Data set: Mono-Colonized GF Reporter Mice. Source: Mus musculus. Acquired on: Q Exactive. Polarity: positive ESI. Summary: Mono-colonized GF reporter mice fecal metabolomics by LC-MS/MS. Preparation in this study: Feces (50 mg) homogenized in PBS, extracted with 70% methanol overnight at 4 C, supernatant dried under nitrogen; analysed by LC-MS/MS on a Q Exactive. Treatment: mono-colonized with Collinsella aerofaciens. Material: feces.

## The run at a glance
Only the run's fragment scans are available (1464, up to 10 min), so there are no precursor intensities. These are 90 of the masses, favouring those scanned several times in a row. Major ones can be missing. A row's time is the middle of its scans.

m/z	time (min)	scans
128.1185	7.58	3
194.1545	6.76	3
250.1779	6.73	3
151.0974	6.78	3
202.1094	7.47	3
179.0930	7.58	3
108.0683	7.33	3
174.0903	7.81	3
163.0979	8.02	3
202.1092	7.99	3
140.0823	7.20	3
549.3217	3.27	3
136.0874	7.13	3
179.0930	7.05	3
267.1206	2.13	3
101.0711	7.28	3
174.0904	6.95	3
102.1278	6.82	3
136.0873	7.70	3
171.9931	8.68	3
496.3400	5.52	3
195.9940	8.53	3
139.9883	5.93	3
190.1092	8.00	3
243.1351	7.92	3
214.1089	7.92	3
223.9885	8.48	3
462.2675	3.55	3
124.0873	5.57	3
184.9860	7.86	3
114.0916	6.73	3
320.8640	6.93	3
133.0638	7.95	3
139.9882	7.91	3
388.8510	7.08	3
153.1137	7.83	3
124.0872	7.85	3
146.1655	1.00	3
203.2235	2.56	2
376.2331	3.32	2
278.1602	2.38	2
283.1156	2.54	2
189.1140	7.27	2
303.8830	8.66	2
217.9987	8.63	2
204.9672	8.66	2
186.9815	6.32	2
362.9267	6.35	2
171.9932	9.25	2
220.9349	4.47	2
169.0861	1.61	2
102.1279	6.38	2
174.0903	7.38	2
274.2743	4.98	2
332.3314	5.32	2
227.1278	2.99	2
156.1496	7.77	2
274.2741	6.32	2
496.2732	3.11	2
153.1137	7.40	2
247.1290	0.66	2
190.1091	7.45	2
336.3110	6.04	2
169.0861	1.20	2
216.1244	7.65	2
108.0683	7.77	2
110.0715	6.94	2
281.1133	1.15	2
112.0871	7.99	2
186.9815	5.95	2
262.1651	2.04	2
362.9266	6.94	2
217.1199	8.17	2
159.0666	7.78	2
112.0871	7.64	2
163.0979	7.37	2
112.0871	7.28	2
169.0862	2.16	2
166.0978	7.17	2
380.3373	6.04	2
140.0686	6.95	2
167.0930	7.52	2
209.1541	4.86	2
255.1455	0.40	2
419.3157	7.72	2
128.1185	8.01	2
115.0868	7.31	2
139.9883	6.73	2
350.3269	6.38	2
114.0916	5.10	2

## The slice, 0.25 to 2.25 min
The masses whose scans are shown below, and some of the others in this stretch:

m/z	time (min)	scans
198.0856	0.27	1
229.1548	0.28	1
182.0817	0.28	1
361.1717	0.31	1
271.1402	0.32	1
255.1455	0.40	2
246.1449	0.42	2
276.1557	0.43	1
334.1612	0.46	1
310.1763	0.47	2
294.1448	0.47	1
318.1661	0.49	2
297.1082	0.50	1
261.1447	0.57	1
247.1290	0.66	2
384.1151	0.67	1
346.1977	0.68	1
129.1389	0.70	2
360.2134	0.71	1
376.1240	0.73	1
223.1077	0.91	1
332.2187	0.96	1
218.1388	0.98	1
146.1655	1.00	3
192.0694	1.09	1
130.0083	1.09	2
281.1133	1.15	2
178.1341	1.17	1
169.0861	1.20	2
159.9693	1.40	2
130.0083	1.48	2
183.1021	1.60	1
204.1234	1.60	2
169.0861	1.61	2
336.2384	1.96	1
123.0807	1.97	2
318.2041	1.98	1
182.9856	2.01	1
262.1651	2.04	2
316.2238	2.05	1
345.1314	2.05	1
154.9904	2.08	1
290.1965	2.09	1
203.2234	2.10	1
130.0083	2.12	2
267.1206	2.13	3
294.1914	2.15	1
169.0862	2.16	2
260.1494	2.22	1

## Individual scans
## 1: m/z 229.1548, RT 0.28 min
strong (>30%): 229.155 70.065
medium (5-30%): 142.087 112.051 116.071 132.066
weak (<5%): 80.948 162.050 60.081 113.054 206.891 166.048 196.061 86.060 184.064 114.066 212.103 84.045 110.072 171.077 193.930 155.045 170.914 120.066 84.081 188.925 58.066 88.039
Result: Ion formula C11H21N2O3+; adduct and structure open. Confidence 0.99.
Candidates for C11H20N2O3 [M]+, with the chance of each: 0.11 Tmap, CC(C(=O)N1CCCC1C(=O)[O-])[N+](C)(C)C; 0.89 other
Assigned peaks: 58.066 C3H8N+; 60.081 C3H10N+; 70.065 C4H8N+; 84.045 C4H6NO+; 84.081 C5H10N+; 86.060 C4H8NO+; 88.039 C3H6NO2+; 116.071 C5H10NO2+; 120.066 C4H10NO3+; 132.066 C5H10NO3+ loss of C6H11N; 142.087 C7H12NO2+ loss of C4H9NO; 171.077 C7H11N2O3+ loss of C4H10; 229.155 C11H21N2O3+ precursor

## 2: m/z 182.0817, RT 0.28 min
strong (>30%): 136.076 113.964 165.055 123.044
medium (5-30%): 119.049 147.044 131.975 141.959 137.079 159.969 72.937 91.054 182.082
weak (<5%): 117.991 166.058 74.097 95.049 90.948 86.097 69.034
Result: Best structure, with high confidence: Tyrosine, NC(Cc1ccc(O)cc1)C(=O)O (C9H11NO3, [M+H]+). Confidence 0.93. Class: Carboxylic acids and derivatives.
Candidates for C9H11NO3 [M+H]+, with the chance of each: 0.93 Tyrosine, NC(Cc1ccc(O)cc1)C(=O)O; 0.07 other
Assigned peaks: 91.054 C7H7+ benzyl/tropylium; 119.049 C8H7O+ loss of CH5NO2; 123.044 C7H7O2+ loss of C2H5NO; 136.076 C8H10NO+ tyrosine immonium; 147.044 C9H7O2+ loss of H2O + NH3; 165.055 C9H9O3+ loss of NH3; 182.082 C9H12NO3+ precursor

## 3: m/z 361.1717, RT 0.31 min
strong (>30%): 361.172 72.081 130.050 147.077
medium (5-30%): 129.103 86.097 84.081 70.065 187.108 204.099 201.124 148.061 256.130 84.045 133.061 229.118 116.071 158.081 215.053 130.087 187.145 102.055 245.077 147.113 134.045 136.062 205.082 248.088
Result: Likely formula C14H24N4O7 ([M+H]+, ion C14H25N4O7+). Confidence 0.95.
Assigned peaks: 70.065 C4H8N+; 72.081 C4H10N+; 84.045 C4H6NO+; 84.081 C5H10N+; 86.097 C5H12N+; 102.055 C4H8NO2+; 116.071 C5H10NO2+; 129.103 C6H13N2O+; 130.050 C5H8NO3+; 130.087 C6H12NO2+; 133.061 C4H9N2O3+; 134.045 C4H8NO4+; 147.077 C5H11N2O3+; 147.113 C6H15N2O2+; 148.061 C5H10NO4+; 158.081 C7H12NO3+; 187.108 C8H15N2O3+; 187.145 C9H19N2O2+; 201.124 C9H17N2O3+; 204.099 C7H14N3O4+; 205.082 C7H13N2O5+; 229.118 C10H17N2O4+; 245.077 C9H13N2O6+; 248.088 C8H14N3O6+; 256.130 C11H18N3O4+; 361.172 C14H25N4O7+ precursor

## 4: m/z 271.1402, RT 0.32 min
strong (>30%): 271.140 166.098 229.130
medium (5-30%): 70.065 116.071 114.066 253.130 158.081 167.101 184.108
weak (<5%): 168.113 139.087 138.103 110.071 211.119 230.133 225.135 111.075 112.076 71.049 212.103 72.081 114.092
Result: Likely formula C11H18N4O4 ([M+H]+, ion C11H19N4O4+). Confidence 0.98. Class: Carboxylic acids and derivatives.
Candidates for C11H18N4O4 [M+H]+, with the chance of each: 0.20 CC(=O)NC(CCCN=C1NC(=O)C(C)N1)C(=O)O (in silico); 0.80 other
Assigned peaks: 70.065 C4H8N+; 71.049 C4H7O+; 110.071 C5H8N3+; 112.076 C6H10NO+; 114.066 C4H8N3O+; 116.071 C5H10NO2+; 138.103 C7H12N3+; 139.087 C7H11N2O+; 158.081 C7H12NO3+; 166.098 C8H12N3O+; 168.113 C8H14N3O+; 184.108 C8H14N3O2+ loss of C3H5NO2; 211.119 C9H15N4O2+ loss of C2H4O2; 225.135 C10H17N4O2+ loss of CH2O2; 229.130 C9H17N4O3+ loss of C2H2O; 253.130 C11H17N4O3+ loss of H2O; 271.140 C11H19N4O4+ precursor

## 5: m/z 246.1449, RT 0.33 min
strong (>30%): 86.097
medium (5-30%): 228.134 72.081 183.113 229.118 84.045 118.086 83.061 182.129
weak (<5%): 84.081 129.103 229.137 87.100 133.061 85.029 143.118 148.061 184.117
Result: Likely formula C10H19N3O4 ([M+H]+, ion C10H20N3O4+). Confidence 0.94. Class: Carboxylic acids and derivatives.
Assigned peaks: 72.081 C4H10N+; 83.061 C4H7N2+; 84.045 C4H6NO+; 84.081 C5H10N+; 86.097 C5H12N+; 118.086 C5H12NO2+; 129.103 C6H13N2O+; 182.129 C9H16N3O+ loss of CH2O2 + H2O; 183.113 C9H15N2O2+ loss of CH5NO2; 228.134 C10H18N3O3+ loss of H2O; 229.118 C10H17N2O4+ loss of NH3

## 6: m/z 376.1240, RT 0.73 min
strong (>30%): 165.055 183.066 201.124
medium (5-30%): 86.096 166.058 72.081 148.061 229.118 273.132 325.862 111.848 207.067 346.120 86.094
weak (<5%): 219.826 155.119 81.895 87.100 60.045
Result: Ion formula C15H22NO10+; adduct and structure open. Confidence 0.98. Class: Organooxygen compounds. A better scan would help confirm this.
Assigned peaks: 165.055 C9H9O3+; 183.066 C9H11O4+

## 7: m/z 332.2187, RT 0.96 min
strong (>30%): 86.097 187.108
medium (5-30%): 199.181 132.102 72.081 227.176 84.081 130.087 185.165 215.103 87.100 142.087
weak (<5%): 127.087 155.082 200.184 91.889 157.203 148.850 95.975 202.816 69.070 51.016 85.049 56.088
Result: Likely formula C15H29N3O5 ([M+H]+, ion C15H30N3O5+). A better scan would help confirm this. Confidence 0.85.
Candidates for C15H29N3O5 [M+H]+, with the chance of each: 0.08 Ile-Ile-Ser, CCC(C)C(N)C(=O)NC(C(=O)NC(CO)C(=O)O)C(C)CC; 0.06 Ile-Leu-Ser, CCC(C)C(N)C(=O)NC(CC(C)C)C(=O)NC(CO)C(=O)O; 0.05 Leu-Ile-Ser, CCC(C)C(NC(=O)C(N)CC(C)C)C(=O)NC(CO)C(=O)O; 0.04 Leu-Leu-Ser, CC(C)CC(N)C(=O)NC(CC(C)C)C(=O)NC(CO)C(=O)O; 0.77 other
Assigned peaks: 72.081 C4H10N+; 84.081 C5H10N+; 86.097 C5H12N+; 127.087 C6H11N2O+; 130.087 C6H12NO2+; 132.102 C6H14NO2+; 142.087 C7H12NO2+; 185.165 C10H21N2O+; 187.108 C8H15N2O3+; 199.181 C11H23N2O+; 215.103 C9H15N2O4+; 227.176 C12H23N2O2+

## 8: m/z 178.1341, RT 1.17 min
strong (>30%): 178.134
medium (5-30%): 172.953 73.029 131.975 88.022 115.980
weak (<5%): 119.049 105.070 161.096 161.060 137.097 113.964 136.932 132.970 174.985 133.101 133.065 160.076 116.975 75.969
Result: Best ion formula, uncertain: C10H16N3+. This ion alone may not settle the call.

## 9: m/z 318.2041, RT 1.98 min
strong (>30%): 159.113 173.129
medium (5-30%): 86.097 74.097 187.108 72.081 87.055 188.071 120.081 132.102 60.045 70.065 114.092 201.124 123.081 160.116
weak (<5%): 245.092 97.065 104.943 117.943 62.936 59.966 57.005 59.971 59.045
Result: Likely formula C14H27N3O5 ([M+H]+, ion C14H28N3O5+). Confidence 0.97. Class: Carboxylic acids and derivatives.
Candidates for C14H27N3O5 [M+H]+, with the chance of each: 0.20 Ser-Val-Ile, CCC(C)C(NC(=O)C(NC(=O)C(N)CO)C(C)C)C(=O)O; 0.15 Ser-Val-Leu, CC(C)CC(NC(=O)C(NC(=O)C(N)CO)C(C)C)C(=O)O; 0.07 Ser-Leu-Val, CC(C)CC(NC(=O)C(N)CO)C(=O)NC(C(=O)O)C(C)C; 0.58 other
Assigned peaks: 60.045 C2H6NO+; 70.065 C4H8N+; 72.081 C4H10N+; 74.097 C4H12N+; 86.097 C5H12N+; 87.055 C3H7N2O+; 97.065 C6H9O+; 114.092 C6H12NO+; 120.081 C8H10N+; 123.081 C8H11O+; 132.102 C6H14NO2+; 159.113 C7H15N2O2+; 173.129 C8H17N2O2+; 187.108 C8H15N2O3+; 201.124 C9H17N2O3+

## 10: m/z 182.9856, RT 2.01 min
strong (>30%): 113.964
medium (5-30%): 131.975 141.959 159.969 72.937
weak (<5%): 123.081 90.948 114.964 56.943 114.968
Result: Reads as inorganic or metal-containing ion. Confidence 0.80.

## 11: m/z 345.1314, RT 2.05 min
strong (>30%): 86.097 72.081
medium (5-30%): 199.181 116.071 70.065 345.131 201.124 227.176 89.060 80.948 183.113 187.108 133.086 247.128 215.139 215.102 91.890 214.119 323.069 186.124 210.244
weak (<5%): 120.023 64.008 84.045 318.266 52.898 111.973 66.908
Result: By mass alone: 133.086 C6H13O3+, 116.071 C5H10NO2+, 89.060 C4H9O2+, 86.097 C5H12N+, 72.081 C4H10N+, 70.065 C4H8N+.

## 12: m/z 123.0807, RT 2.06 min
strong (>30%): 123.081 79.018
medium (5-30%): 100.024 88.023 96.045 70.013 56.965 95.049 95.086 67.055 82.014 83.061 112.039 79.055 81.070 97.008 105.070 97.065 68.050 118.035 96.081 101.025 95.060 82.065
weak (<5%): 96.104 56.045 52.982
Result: Likely formula C8H10O ([M+H]+, ion C8H11O+).

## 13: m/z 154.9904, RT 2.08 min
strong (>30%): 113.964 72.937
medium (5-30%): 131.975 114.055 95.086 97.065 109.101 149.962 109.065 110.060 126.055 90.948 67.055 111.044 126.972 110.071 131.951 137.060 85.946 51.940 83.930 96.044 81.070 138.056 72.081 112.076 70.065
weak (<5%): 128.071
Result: Probably not a sample metabolite as such: iron adduct ion, FeC4H7N2O+. Confidence 0.97.

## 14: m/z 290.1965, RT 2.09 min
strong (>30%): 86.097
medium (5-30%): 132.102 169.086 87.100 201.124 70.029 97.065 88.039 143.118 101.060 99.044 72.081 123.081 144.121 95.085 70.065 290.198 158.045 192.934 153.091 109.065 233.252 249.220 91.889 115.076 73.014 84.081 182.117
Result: Best ion formula, uncertain: C14H28NO5+. A better scan would help confirm this. Confidence 0.88.
Assigned peaks: 70.029 C3H4NO+; 70.065 C4H8N+; 72.081 C4H10N+; 84.081 C5H10N+; 86.097 C5H12N+; 88.039 C3H6NO2+; 95.085 C7H11+; 97.065 C6H9O+; 99.044 C5H7O2+; 101.060 C5H9O2+; 109.065 C7H9O+; 115.076 C6H11O2+; 123.081 C8H11O+; 132.102 C6H14NO2+; 153.091 C9H13O2+; 158.045 C6H8NO4+; 290.198 C14H28NO5+ precursor

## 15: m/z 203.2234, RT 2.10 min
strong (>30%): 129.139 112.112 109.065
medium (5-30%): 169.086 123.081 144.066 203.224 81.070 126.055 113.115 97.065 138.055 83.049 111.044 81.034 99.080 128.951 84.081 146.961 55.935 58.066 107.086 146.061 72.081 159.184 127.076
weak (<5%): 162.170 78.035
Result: Tentatively Spermine, NCCCNCCCCNCCCN (C10H26N4, [M+H]+). Much of the strong signal is not assigned to this ion.

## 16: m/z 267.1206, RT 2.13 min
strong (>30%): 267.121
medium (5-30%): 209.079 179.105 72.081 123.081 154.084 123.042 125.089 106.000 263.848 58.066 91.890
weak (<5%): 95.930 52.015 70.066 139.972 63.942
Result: By mass alone: 123.081 C8H11O+, 72.081 C4H10N+, 70.066 C4H8N+, 58.066 C3H8N+.

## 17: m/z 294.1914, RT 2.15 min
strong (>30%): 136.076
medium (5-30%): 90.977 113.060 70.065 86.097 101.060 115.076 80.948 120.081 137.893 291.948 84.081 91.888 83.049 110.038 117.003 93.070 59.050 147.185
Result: Ion formula C13H28NO6+; adduct and structure open. A better scan would help confirm this. Confidence 0.90.
Assigned peaks: 59.050 C3H7O+; 83.049 C5H7O+; 93.070 C7H9+; 101.060 C5H9O2+; 113.060 C6H9O2+; 115.076 C6H11O2+

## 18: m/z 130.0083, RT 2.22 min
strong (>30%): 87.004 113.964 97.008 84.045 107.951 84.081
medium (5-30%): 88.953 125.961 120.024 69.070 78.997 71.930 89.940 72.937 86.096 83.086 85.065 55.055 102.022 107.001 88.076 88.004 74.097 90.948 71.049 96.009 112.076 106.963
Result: Unassigned.

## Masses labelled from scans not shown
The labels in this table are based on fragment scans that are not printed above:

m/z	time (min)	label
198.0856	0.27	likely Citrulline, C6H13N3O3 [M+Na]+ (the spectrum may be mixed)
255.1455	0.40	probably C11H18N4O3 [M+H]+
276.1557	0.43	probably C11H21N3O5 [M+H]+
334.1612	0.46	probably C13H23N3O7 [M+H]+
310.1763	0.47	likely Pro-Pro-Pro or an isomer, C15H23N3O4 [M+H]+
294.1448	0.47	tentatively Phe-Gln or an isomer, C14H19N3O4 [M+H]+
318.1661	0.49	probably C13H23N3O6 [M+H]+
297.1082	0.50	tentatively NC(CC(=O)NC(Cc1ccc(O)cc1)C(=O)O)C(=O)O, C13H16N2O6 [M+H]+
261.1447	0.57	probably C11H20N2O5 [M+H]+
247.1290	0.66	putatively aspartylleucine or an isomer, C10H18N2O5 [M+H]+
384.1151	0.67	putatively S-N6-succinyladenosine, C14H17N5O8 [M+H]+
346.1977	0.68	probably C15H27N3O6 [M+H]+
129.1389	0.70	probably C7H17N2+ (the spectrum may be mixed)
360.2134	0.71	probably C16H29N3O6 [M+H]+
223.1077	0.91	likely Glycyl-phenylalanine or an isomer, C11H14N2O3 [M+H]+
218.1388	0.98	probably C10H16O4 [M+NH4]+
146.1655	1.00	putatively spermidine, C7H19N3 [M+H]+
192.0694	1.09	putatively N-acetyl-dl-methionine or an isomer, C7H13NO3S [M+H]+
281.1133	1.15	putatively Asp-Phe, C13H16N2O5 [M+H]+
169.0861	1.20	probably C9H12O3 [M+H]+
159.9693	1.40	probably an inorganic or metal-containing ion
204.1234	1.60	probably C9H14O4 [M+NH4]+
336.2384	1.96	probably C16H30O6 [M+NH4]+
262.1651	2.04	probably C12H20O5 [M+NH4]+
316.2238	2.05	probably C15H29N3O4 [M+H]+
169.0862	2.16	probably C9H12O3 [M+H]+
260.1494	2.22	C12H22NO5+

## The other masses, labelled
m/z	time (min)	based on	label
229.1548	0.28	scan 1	C11H21N2O3+
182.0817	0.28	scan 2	Tyrosine, C9H11NO3 [M+H]+
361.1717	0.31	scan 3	probably C14H24N4O7 [M+H]+
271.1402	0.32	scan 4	probably C11H18N4O4 [M+H]+
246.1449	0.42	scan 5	probably C10H19N3O4 [M+H]+
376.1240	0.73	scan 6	probably C15H22NO10+
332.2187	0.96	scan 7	probably C15H29N3O5 [M+H]+
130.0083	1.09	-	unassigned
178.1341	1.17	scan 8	tentatively C10H16N3+
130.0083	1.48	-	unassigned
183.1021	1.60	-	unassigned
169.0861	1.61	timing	probably [M+H-H2O]+ of the molecule that gives 204.1234 (C9H14O4)
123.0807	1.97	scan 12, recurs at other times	probably C8H10O [M+H]+ (perhaps background, or a peak's tail)
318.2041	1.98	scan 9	probably C14H27N3O5 [M+H]+
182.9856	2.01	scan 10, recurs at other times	probably an inorganic or metal-containing ion (perhaps background, or a peak's tail)
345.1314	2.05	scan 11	unassigned
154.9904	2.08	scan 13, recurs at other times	probably an iron adduct ion (perhaps background, or a peak's tail)
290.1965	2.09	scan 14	tentatively C14H28NO5+
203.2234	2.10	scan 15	tentatively Spermine, C10H26N4 [M+H]+ (the spectrum may be mixed)
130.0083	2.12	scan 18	unassigned
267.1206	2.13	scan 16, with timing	probably [M+Na]+ of the molecule that gives 262.1651 (C12H20O5)
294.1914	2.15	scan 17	probably C13H28NO6+

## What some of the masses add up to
- At 1.60 min, 2 masses probably come from one molecule, C9H14O4: 204.1234 [M+NH4]+ and 169.0861 [M+H-H2O]+.
- At 2.04 min, 2 masses probably come from one molecule, C12H20O5: 262.1651 [M+NH4]+ and 267.1206 [M+Na]+.